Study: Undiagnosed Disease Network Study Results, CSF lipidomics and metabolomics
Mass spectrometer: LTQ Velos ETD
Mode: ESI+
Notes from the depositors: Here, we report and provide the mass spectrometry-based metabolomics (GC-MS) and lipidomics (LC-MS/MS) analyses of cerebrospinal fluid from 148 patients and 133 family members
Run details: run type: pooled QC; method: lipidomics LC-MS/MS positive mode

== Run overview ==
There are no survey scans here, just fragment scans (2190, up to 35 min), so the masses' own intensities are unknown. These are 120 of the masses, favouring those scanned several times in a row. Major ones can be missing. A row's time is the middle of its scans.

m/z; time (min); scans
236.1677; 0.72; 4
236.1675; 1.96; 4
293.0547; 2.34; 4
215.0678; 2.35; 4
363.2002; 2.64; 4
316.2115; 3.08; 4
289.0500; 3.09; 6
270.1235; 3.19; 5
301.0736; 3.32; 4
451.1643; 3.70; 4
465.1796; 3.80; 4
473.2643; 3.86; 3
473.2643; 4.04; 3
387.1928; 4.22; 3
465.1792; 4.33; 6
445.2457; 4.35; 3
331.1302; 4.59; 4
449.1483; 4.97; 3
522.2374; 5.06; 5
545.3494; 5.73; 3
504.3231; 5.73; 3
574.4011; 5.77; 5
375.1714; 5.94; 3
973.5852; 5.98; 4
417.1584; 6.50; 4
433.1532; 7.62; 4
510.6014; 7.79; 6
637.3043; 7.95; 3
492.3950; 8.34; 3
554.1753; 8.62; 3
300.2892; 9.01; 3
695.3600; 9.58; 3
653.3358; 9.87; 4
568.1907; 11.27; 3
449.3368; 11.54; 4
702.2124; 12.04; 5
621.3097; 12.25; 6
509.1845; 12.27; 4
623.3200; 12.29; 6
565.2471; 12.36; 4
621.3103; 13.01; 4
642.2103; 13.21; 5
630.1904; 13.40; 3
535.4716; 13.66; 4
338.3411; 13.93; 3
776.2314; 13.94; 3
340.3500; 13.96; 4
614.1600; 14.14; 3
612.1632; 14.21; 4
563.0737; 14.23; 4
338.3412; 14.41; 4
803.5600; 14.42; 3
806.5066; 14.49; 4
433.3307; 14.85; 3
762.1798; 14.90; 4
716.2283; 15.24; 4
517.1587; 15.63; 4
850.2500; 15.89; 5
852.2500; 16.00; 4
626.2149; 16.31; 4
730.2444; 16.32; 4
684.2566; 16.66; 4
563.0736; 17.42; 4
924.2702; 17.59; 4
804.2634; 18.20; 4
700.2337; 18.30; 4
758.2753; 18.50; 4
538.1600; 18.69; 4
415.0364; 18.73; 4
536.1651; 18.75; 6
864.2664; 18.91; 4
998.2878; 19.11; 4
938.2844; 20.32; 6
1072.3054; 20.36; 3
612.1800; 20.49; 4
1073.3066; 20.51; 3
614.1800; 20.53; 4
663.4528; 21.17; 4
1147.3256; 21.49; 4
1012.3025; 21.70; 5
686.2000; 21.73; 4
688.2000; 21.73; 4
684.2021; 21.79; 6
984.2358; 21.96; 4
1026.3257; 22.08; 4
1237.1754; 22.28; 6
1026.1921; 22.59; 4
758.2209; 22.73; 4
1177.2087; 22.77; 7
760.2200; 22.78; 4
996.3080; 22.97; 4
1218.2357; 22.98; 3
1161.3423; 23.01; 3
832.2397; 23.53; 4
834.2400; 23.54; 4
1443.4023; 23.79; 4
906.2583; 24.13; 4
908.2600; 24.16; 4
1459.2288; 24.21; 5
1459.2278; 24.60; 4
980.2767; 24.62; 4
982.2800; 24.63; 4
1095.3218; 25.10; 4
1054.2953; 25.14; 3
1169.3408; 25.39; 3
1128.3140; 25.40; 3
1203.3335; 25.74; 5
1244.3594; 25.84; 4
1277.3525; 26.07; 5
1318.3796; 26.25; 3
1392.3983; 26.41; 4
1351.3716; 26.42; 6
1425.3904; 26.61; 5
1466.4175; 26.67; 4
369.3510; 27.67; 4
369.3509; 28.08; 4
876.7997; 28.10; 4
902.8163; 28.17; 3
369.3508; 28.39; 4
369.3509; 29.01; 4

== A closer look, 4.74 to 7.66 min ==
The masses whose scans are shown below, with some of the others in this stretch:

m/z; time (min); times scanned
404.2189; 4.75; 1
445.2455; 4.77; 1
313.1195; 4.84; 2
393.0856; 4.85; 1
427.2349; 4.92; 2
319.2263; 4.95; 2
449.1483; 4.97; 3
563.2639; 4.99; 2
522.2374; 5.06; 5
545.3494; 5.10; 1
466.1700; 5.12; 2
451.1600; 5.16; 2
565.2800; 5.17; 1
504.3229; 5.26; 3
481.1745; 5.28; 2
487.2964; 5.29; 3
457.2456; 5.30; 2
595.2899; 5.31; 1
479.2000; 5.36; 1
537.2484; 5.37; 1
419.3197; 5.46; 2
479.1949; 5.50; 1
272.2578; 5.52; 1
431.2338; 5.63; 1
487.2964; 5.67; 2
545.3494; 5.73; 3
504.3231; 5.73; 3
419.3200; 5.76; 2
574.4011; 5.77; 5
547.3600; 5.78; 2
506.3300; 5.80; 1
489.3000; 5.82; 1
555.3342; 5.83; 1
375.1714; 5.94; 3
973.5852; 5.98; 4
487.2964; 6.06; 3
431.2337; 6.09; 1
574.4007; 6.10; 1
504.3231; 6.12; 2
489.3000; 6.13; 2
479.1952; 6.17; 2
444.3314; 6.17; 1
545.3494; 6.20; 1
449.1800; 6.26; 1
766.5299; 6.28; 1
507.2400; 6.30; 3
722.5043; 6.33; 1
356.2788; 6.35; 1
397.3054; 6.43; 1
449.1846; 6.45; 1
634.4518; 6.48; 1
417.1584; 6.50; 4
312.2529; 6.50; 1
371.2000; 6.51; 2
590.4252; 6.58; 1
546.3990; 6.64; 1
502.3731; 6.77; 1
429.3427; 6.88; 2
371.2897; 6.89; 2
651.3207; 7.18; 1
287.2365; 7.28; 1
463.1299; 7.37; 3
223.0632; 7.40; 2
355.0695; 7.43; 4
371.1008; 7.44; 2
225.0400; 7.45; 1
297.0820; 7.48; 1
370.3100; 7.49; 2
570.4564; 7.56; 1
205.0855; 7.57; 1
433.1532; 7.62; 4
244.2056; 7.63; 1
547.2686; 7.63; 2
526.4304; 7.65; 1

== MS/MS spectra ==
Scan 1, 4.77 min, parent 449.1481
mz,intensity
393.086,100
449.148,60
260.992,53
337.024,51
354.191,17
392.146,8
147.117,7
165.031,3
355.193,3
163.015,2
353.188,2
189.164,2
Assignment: Mass differences fit C4H8 to 393.086. Fragments with one fitting formula: 147.117 C11H15+.

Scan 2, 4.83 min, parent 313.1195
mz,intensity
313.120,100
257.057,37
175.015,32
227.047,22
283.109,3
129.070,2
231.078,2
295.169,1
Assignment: Mass differences fit C4H8 to 257.057. Formula candidates: C15H22O5P+, score 0.73; C20H18NaO2+, score 0.15. If right, neutral C15H21O5P, [M+H]+. Under C15H22O5P+: fragments: 283.109 C14H20O4P+, 257.057 C11H14O5P+, 231.078 C10H16O4P+, 227.047 C10H12O4P+, 175.015 C6H8O4P+, 129.070 C10H9+.

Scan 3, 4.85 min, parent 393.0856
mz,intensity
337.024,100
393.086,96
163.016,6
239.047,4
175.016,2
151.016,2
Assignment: Mass differences fit C4H8 to 337.024. Formula candidates: C15H23O8P2+, score 0.52; C20H19NaO5P+, score 0.16. If right, neutral C15H22O8P2, [M+H]+. Under C15H23O8P2+: peaks explained: 337.024 C11H15O8P2+, 239.047 C11H12O4P+, 163.016 C5H8O4P+.

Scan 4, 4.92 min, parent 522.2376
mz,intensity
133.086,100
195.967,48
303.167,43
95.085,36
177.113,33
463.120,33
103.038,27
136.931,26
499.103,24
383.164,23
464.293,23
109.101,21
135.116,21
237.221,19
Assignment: Fragments with one fitting formula: 135.116 C10H15+, 133.086 C6H13O3+, 109.101 C8H13+, 95.085 C7H11+.

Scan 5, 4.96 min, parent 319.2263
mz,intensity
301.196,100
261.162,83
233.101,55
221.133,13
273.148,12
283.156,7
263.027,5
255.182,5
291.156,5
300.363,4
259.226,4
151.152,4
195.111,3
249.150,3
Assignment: Ion formula probably C20H31O3+. Some main peaks are unassigned, so the spectrum may be mixed.

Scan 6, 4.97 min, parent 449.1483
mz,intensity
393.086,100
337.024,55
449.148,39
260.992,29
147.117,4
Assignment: Mass differences fit C4H8 to 393.086. Formula candidates: C19H31O8P2+, score 0.43; C24H27NaO5P+, score 0.10.

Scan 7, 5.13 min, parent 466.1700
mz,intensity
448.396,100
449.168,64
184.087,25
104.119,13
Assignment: Ion formula probably C24H25FN5O2S+.
Peak assignments: 104.119: C4H14N3+; 449.168: C24H24FN5OS+•

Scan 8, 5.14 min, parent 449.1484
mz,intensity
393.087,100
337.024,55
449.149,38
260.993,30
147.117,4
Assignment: Mass differences fit C4H8 to 393.087. Formula candidates: C19H31O8P2+, score 0.42; C24H27NaO5P+, score 0.10.

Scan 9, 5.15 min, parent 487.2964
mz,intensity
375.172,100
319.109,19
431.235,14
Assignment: [M+H]+ of C29H43O4P; best candidate, uncertain: CC(C)(C)c1cc2c(c(C(C)(C)C)c1)OP(=O)(O)Oc1c(cc(C(C)(C)C)cc1C(C)(C)C)C2. Likely class: Organic phosphoric acids and derivatives.
Peak assignments: 319.109: C17H20O4P+; 375.172: C21H28O4P+; 431.235: C25H36O4P+ (C4H8 lost)
Structure candidates for C29H43O4P [M+H]+, most likely first: CC(C)(C)c1cc2c(c(C(C)(C)C)c1)OP(=O)(O)Oc1c(cc(C(C)(C)C)cc1C(C)(C)C)C2 (0.54); CC(C)(C)c1ccc2c(C(C)(C)C)c1Cc1c(C(C)(C)C)ccc(c1C(C)(C)C)OP(=O)(O)O2 (0.04); COP1(=O)Oc2c(cc(C(C)(C)C)cc2C(C)(C)C)-c2cc(C(C)(C)C)cc(C(C)(C)C)c2O1 (0.04); CC(C)(C)c1cc2c(c(C(C)(C)C)c1)Cc1c(cc(C(C)(C)C)cc1C(C)(C)C)OP(=O)(O)O2 (0.04); something else (0.34)

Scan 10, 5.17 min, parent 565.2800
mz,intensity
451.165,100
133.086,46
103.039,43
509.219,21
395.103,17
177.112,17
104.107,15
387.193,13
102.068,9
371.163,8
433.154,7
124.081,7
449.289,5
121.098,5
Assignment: Mass differences fit C4H8 to 509.219. Fragments with one fitting formula: 133.086 C6H13O3+, 104.107 C5H14NO+, 103.039 C4H7O3+. Formula candidates: C34H37N4O4+, score 0.14.

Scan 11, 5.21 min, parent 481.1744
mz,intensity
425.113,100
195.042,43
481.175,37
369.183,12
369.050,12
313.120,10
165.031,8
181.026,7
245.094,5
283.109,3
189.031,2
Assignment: Mass differences fit C4H8 to 425.113. Formula candidates: C20H35O9P2+, score 0.48; C25H31NaO6P+, score 0.23.

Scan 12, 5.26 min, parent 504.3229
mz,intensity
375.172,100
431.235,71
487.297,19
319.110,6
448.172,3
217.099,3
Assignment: Elutes with scan 9, and together they fit one molecule, C29H43O4P, as [M+H]+ there and [M+NH4]+ here. That would make the ion C29H47NO4P+.
Peak assignments: 319.110: C17H20O4P+; 375.172: C21H28O4P+; 431.235: C25H36O4P+ (C4H11N lost); 487.297: C29H44O4P+ (NH3 lost)
Structure candidates for C29H43O4P [M+NH4]+, most likely first: CC(C)(C)c1cc2c(c(C(C)(C)C)c1)OP(=O)(O)Oc1c(cc(C(C)(C)C)cc1C(C)(C)C)C2 (0.47); something else (0.53)

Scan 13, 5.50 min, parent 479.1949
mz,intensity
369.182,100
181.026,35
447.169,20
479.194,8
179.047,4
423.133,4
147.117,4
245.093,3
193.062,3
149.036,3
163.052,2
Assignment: Mass differences fit CH4O to 447.169. Formula candidates: C21H37O8P2+, score 0.43; C26H33NaO5P+, score 0.11.

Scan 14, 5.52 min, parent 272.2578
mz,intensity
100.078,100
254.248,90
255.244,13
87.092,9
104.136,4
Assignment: Ion formula probably C16H34NO2+. This scan alone may not settle the call.

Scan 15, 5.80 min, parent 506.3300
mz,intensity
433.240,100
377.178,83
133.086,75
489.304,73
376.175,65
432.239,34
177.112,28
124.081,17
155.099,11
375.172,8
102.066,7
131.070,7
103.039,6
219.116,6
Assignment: Mass differences fit NH3 to 489.304. Fragments with one fitting formula: 133.086 C6H13O3+, 131.070 C6H11O3+, 103.039 C4H7O3+, 102.066 C3H8N3O+.

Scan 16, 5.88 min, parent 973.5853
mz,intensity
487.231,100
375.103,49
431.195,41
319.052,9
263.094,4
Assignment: Ion formula probably C58H87O8P2+. This scan alone may not settle the call.
Peak assignments: 319.052: C19H12O3P+; 431.195: C17H37O8P2+

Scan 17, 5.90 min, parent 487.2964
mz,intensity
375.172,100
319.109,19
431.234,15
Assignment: [M+H]+ of C29H43O4P; best candidate, uncertain: CC(C)(C)c1cc2c(c(C(C)(C)C)c1)OP(=O)(O)Oc1c(cc(C(C)(C)C)cc1C(C)(C)C)C2. Likely class: Organic phosphoric acids and derivatives.
Peak assignments: 319.109: C17H20O4P+; 375.172: C21H28O4P+; 431.234: C25H36O4P+ (C4H8 lost)
Structure candidates for C29H43O4P [M+H]+, most likely first: CC(C)(C)c1cc2c(c(C(C)(C)C)c1)OP(=O)(O)Oc1c(cc(C(C)(C)C)cc1C(C)(C)C)C2 (0.54); CC(C)(C)c1ccc2c(C(C)(C)C)c1Cc1c(C(C)(C)C)ccc(c1C(C)(C)C)OP(=O)(O)O2 (0.04); COP1(=O)Oc2c(cc(C(C)(C)C)cc2C(C)(C)C)-c2cc(C(C)(C)C)cc(C(C)(C)C)c2O1 (0.04); CC(C)(C)c1cc2c(c(C(C)(C)C)c1)Cc1c(cc(C(C)(C)C)cc1C(C)(C)C)OP(=O)(O)O2 (0.04); something else (0.34)

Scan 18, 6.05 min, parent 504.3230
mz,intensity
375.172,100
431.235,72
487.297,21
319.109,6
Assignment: Elutes with scan 17, and together they fit one molecule, C29H43O4P, as [M+H]+ there and [M+NH4]+ here. So this ion is probably C29H47NO4P+.
Peak assignments: 319.109: C17H20O4P+; 375.172: C21H28O4P+; 431.235: C25H36O4P+ (C4H11N lost); 487.297: C29H44O4P+ (NH3 lost)
Structure candidates for C29H43O4P [M+NH4]+, most likely first: CC(C)(C)c1cc2c(c(C(C)(C)C)c1)OP(=O)(O)Oc1c(cc(C(C)(C)C)cc1C(C)(C)C)C2 (0.47); something else (0.53)

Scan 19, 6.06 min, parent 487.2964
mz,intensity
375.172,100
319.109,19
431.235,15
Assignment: [M+H]+ of C29H43O4P; best candidate, uncertain: CC(C)(C)c1cc2c(c(C(C)(C)C)c1)OP(=O)(O)Oc1c(cc(C(C)(C)C)cc1C(C)(C)C)C2. Likely class: Organic phosphoric acids and derivatives.
Peak assignments: 319.109: C17H20O4P+; 375.172: C21H28O4P+; 431.235: C25H36O4P+ (C4H8 lost)
Structure candidates for C29H43O4P [M+H]+, most likely first: CC(C)(C)c1cc2c(c(C(C)(C)C)c1)OP(=O)(O)Oc1c(cc(C(C)(C)C)cc1C(C)(C)C)C2 (0.54); CC(C)(C)c1ccc2c(C(C)(C)C)c1Cc1c(C(C)(C)C)ccc(c1C(C)(C)C)OP(=O)(O)O2 (0.04); COP1(=O)Oc2c(cc(C(C)(C)C)cc2C(C)(C)C)-c2cc(C(C)(C)C)cc(C(C)(C)C)c2O1 (0.04); CC(C)(C)c1cc2c(c(C(C)(C)C)c1)Cc1c(cc(C(C)(C)C)cc1C(C)(C)C)OP(=O)(O)O2 (0.04); something else (0.34)

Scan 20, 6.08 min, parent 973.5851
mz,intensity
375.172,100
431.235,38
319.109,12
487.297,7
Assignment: Elutes with scan 17, and the two masses fit one molecule, C29H43O4P, as [M+H]+ there and [2M+H]+ here. So this ion is probably C58H87O8P2+.
Peak assignments: 319.109: C17H20O4P+; 375.172: C21H28O4P+; 431.235: C25H36O4P+; 487.297: C29H44O4P+

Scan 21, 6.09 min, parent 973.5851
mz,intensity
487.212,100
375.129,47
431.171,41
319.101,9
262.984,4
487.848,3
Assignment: Comes out with scan 17, and the two masses fit one molecule, C29H43O4P, as [M+H]+ there and [2M+H]+ here. That would make the ion C58H87O8P2+.

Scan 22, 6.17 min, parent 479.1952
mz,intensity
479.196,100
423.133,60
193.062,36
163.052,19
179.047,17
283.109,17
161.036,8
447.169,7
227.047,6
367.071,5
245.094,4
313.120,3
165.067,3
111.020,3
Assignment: Ion formula probably C21H37O8P2+.
Peak assignments: 111.020: C2H8O3P+; 161.036: C6H10O3P+; 163.052: C6H12O3P+; 165.067: C6H14O3P+; 179.047: C6H12O4P+; 193.062: C7H14O4P+; 227.047: C10H12O4P+; 245.094: C11H18O4P+; 283.109: C14H20O4P+; 313.120: C15H22O5P+; 367.071: C13H21O8P2+; 423.133: C17H29O8P2+ (C4H8 lost); 447.169: C20H33O7P2+ (CH4O lost); 479.196: C21H37O8P2+ (precursor)

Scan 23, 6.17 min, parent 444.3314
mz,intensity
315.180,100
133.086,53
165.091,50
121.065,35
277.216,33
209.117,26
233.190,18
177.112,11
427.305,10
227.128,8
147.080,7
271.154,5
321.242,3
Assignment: Likely CC(C)(C)CC(C)(C)c1ccc(OCCOCCOCCOCCOCCO)cc1 (C24H42O6, [M+NH4]+). Likely class: Benzene and substituted derivatives.
Peak assignments: 121.065: C8H9O+; 147.080: C10H11O+; 165.091: C10H13O2+; 209.117: C12H17O3+; 227.128: C12H19O4+; 233.190: C16H25O+; 271.154: C14H23O5+; 315.180: C16H27O6+; 427.305: C24H43O6+ (NH3 lost)
Structure candidates for C24H42O6 [M+NH4]+, most likely first: CC(C)(C)CC(C)(C)c1ccc(OCCOCCOCCOCCOCCO)cc1 (0.71); CCCCCC(C)(C)c1ccc(OCCOCCOCCOCCOCCO)cc1 (0.04); something else (0.25)

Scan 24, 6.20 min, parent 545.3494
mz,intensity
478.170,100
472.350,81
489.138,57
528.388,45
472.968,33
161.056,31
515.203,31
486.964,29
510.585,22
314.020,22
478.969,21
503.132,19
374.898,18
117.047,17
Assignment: Ion formula probably C31H50N2O4P+. This ion alone may not settle the call. Some main peaks are unassigned, so the spectrum may be mixed.

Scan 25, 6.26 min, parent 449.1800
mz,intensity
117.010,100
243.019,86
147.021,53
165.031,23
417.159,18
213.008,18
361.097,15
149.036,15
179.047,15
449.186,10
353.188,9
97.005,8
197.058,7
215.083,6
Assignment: Formula candidates: C20H31N2NaO6P+, score 0.29.

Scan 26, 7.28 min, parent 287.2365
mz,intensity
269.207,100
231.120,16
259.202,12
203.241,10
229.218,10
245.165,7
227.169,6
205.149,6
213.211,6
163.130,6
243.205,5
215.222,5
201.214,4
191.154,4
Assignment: The ion is C20H31O+. This scan alone may not settle the call. Some main peaks are unassigned, so the spectrum may be mixed.

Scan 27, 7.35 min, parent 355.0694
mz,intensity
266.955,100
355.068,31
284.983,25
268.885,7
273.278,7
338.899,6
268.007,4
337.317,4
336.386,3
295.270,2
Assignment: Likely siloxane background ion. This scan alone may not settle the call.

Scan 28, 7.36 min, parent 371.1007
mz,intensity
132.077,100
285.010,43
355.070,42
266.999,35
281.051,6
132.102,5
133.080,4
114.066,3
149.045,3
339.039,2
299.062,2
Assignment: Likely siloxane background ion.

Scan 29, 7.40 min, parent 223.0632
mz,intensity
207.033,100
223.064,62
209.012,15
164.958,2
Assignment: Likely siloxane background ion.

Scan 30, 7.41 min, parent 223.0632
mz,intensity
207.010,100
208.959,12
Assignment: Likely siloxane background ion. This scan alone may not settle the call.

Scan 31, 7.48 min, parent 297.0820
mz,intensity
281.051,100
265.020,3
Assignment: Likely siloxane background ion.

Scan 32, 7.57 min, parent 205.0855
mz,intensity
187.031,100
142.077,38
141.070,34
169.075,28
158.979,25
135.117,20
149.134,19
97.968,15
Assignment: Ion formula probably C12H13O3+. This scan alone may not settle the call.

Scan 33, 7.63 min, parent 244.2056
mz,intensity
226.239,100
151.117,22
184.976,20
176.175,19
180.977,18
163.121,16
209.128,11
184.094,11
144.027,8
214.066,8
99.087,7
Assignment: Ion formula probably C17H26N+.

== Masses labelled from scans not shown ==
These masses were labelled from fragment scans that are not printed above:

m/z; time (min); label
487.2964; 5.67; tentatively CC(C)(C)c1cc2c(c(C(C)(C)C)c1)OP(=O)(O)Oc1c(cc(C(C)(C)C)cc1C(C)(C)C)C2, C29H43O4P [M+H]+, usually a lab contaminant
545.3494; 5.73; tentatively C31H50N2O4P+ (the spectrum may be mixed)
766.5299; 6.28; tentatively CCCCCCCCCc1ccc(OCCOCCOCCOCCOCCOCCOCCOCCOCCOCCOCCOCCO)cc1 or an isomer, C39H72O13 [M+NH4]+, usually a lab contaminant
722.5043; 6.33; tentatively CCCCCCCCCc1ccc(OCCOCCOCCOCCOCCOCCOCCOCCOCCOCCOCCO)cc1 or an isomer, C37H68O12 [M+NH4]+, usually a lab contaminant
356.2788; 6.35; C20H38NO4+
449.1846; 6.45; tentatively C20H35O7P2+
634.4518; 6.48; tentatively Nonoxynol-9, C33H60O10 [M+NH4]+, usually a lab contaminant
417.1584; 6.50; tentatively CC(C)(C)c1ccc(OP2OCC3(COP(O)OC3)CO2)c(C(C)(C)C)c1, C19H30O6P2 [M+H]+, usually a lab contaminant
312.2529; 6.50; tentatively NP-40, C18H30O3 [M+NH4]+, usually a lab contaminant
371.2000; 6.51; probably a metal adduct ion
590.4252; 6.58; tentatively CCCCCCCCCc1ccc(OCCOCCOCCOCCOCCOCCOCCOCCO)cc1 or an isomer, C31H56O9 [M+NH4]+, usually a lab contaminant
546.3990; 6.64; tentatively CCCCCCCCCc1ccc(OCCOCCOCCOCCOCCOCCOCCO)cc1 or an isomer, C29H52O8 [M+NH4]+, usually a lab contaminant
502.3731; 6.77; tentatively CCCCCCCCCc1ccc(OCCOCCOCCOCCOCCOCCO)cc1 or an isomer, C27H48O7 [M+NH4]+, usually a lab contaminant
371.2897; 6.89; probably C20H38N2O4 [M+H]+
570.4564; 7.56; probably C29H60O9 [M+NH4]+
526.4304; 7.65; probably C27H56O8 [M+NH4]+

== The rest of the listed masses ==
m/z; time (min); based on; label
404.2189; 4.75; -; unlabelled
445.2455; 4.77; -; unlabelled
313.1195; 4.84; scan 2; unlabelled
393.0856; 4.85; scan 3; unlabelled
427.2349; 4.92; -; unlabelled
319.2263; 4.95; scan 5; tentatively C20H31O3+ (the spectrum may be mixed)
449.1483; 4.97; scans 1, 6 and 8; unlabelled
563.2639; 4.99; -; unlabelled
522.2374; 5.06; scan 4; unlabelled
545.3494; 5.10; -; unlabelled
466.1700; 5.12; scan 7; tentatively C24H25FN5O2S+
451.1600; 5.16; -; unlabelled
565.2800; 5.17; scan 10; unlabelled
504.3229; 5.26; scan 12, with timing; probably [M+NH4]+ of the molecule that gives 487.2964 (C29H43O4P), usually a lab contaminant
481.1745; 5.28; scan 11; unlabelled
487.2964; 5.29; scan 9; tentatively CC(C)(C)c1cc2c(c(C(C)(C)C)c1)OP(=O)(O)Oc1c(cc(C(C)(C)C)cc1C(C)(C)C)C2, C29H43O4P [M+H]+, usually a lab contaminant
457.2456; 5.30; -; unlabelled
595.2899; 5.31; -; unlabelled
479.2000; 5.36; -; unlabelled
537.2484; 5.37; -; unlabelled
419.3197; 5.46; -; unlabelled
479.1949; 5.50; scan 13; unlabelled
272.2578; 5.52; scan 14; tentatively C16H34NO2+
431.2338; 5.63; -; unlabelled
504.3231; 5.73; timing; probably [M+NH4]+ of the molecule that gives 487.2964 (C29H43O4P), usually a lab contaminant
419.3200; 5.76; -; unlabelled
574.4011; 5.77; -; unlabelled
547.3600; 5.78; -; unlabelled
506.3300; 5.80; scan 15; unlabelled
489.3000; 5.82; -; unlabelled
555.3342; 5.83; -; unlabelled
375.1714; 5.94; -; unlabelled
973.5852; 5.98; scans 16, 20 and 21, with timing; probably [2M+H]+ of the molecule that gives 487.2964 (C29H43O4P), usually a lab contaminant
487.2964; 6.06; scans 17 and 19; tentatively CC(C)(C)c1cc2c(c(C(C)(C)C)c1)OP(=O)(O)Oc1c(cc(C(C)(C)C)cc1C(C)(C)C)C2, C29H43O4P [M+H]+, usually a lab contaminant
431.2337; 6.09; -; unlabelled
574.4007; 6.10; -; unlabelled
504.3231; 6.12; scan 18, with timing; probably [M+NH4]+ of the molecule that gives 487.2964 (C29H43O4P), usually a lab contaminant
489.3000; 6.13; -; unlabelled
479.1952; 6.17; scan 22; tentatively C21H37O8P2+
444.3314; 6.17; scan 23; likely CC(C)(C)CC(C)(C)c1ccc(OCCOCCOCCOCCOCCO)cc1, C24H42O6 [M+NH4]+, usually a lab contaminant
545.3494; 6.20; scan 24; tentatively C31H50N2O4P+ (the spectrum may be mixed)
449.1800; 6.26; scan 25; unlabelled
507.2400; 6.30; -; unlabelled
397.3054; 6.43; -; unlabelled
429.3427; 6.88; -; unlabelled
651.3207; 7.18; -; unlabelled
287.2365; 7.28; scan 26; probably C20H31O+ (the spectrum may be mixed)
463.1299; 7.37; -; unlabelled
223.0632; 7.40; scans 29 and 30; probably a siloxane background ion
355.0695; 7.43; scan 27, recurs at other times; probably a siloxane background ion (perhaps background, or a peak's tail)
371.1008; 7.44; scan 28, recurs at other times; probably a siloxane background ion (perhaps background, or a peak's tail)
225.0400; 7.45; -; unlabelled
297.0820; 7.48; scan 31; probably a siloxane background ion
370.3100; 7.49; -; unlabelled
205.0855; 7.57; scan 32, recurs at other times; tentatively C12H13O3+ (perhaps background, or a peak's tail)
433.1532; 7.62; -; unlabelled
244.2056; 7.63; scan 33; tentatively C17H26N+
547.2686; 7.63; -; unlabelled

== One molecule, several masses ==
- At 5.29 min, 2 masses probably come from one molecule, tentatively CC(C)(C)c1cc2c(c(C(C)(C)C)c1)OP(=O)(O)Oc1c(cc(C(C)(C)C)cc1C(C)(C)C)C2 (C29H43O4P), usually a lab contaminant: 487.2964 [M+H]+ and 504.3229 [M+NH4]+.
- At 5.67 min, 2 masses probably come from one molecule, tentatively CC(C)(C)c1cc2c(c(C(C)(C)C)c1)OP(=O)(O)Oc1c(cc(C(C)(C)C)cc1C(C)(C)C)C2 (C29H43O4P), usually a lab contaminant: 487.2964 [M+H]+ and 504.3231 [M+NH4]+.
- At 6.06 min, 3 masses probably come from one molecule, tentatively CC(C)(C)c1cc2c(c(C(C)(C)C)c1)OP(=O)(O)Oc1c(cc(C(C)(C)C)cc1C(C)(C)C)C2 (C29H43O4P), usually a lab contaminant: 487.2964 [M+H]+, 504.3231 [M+NH4]+ and 973.5852 [2M+H]+.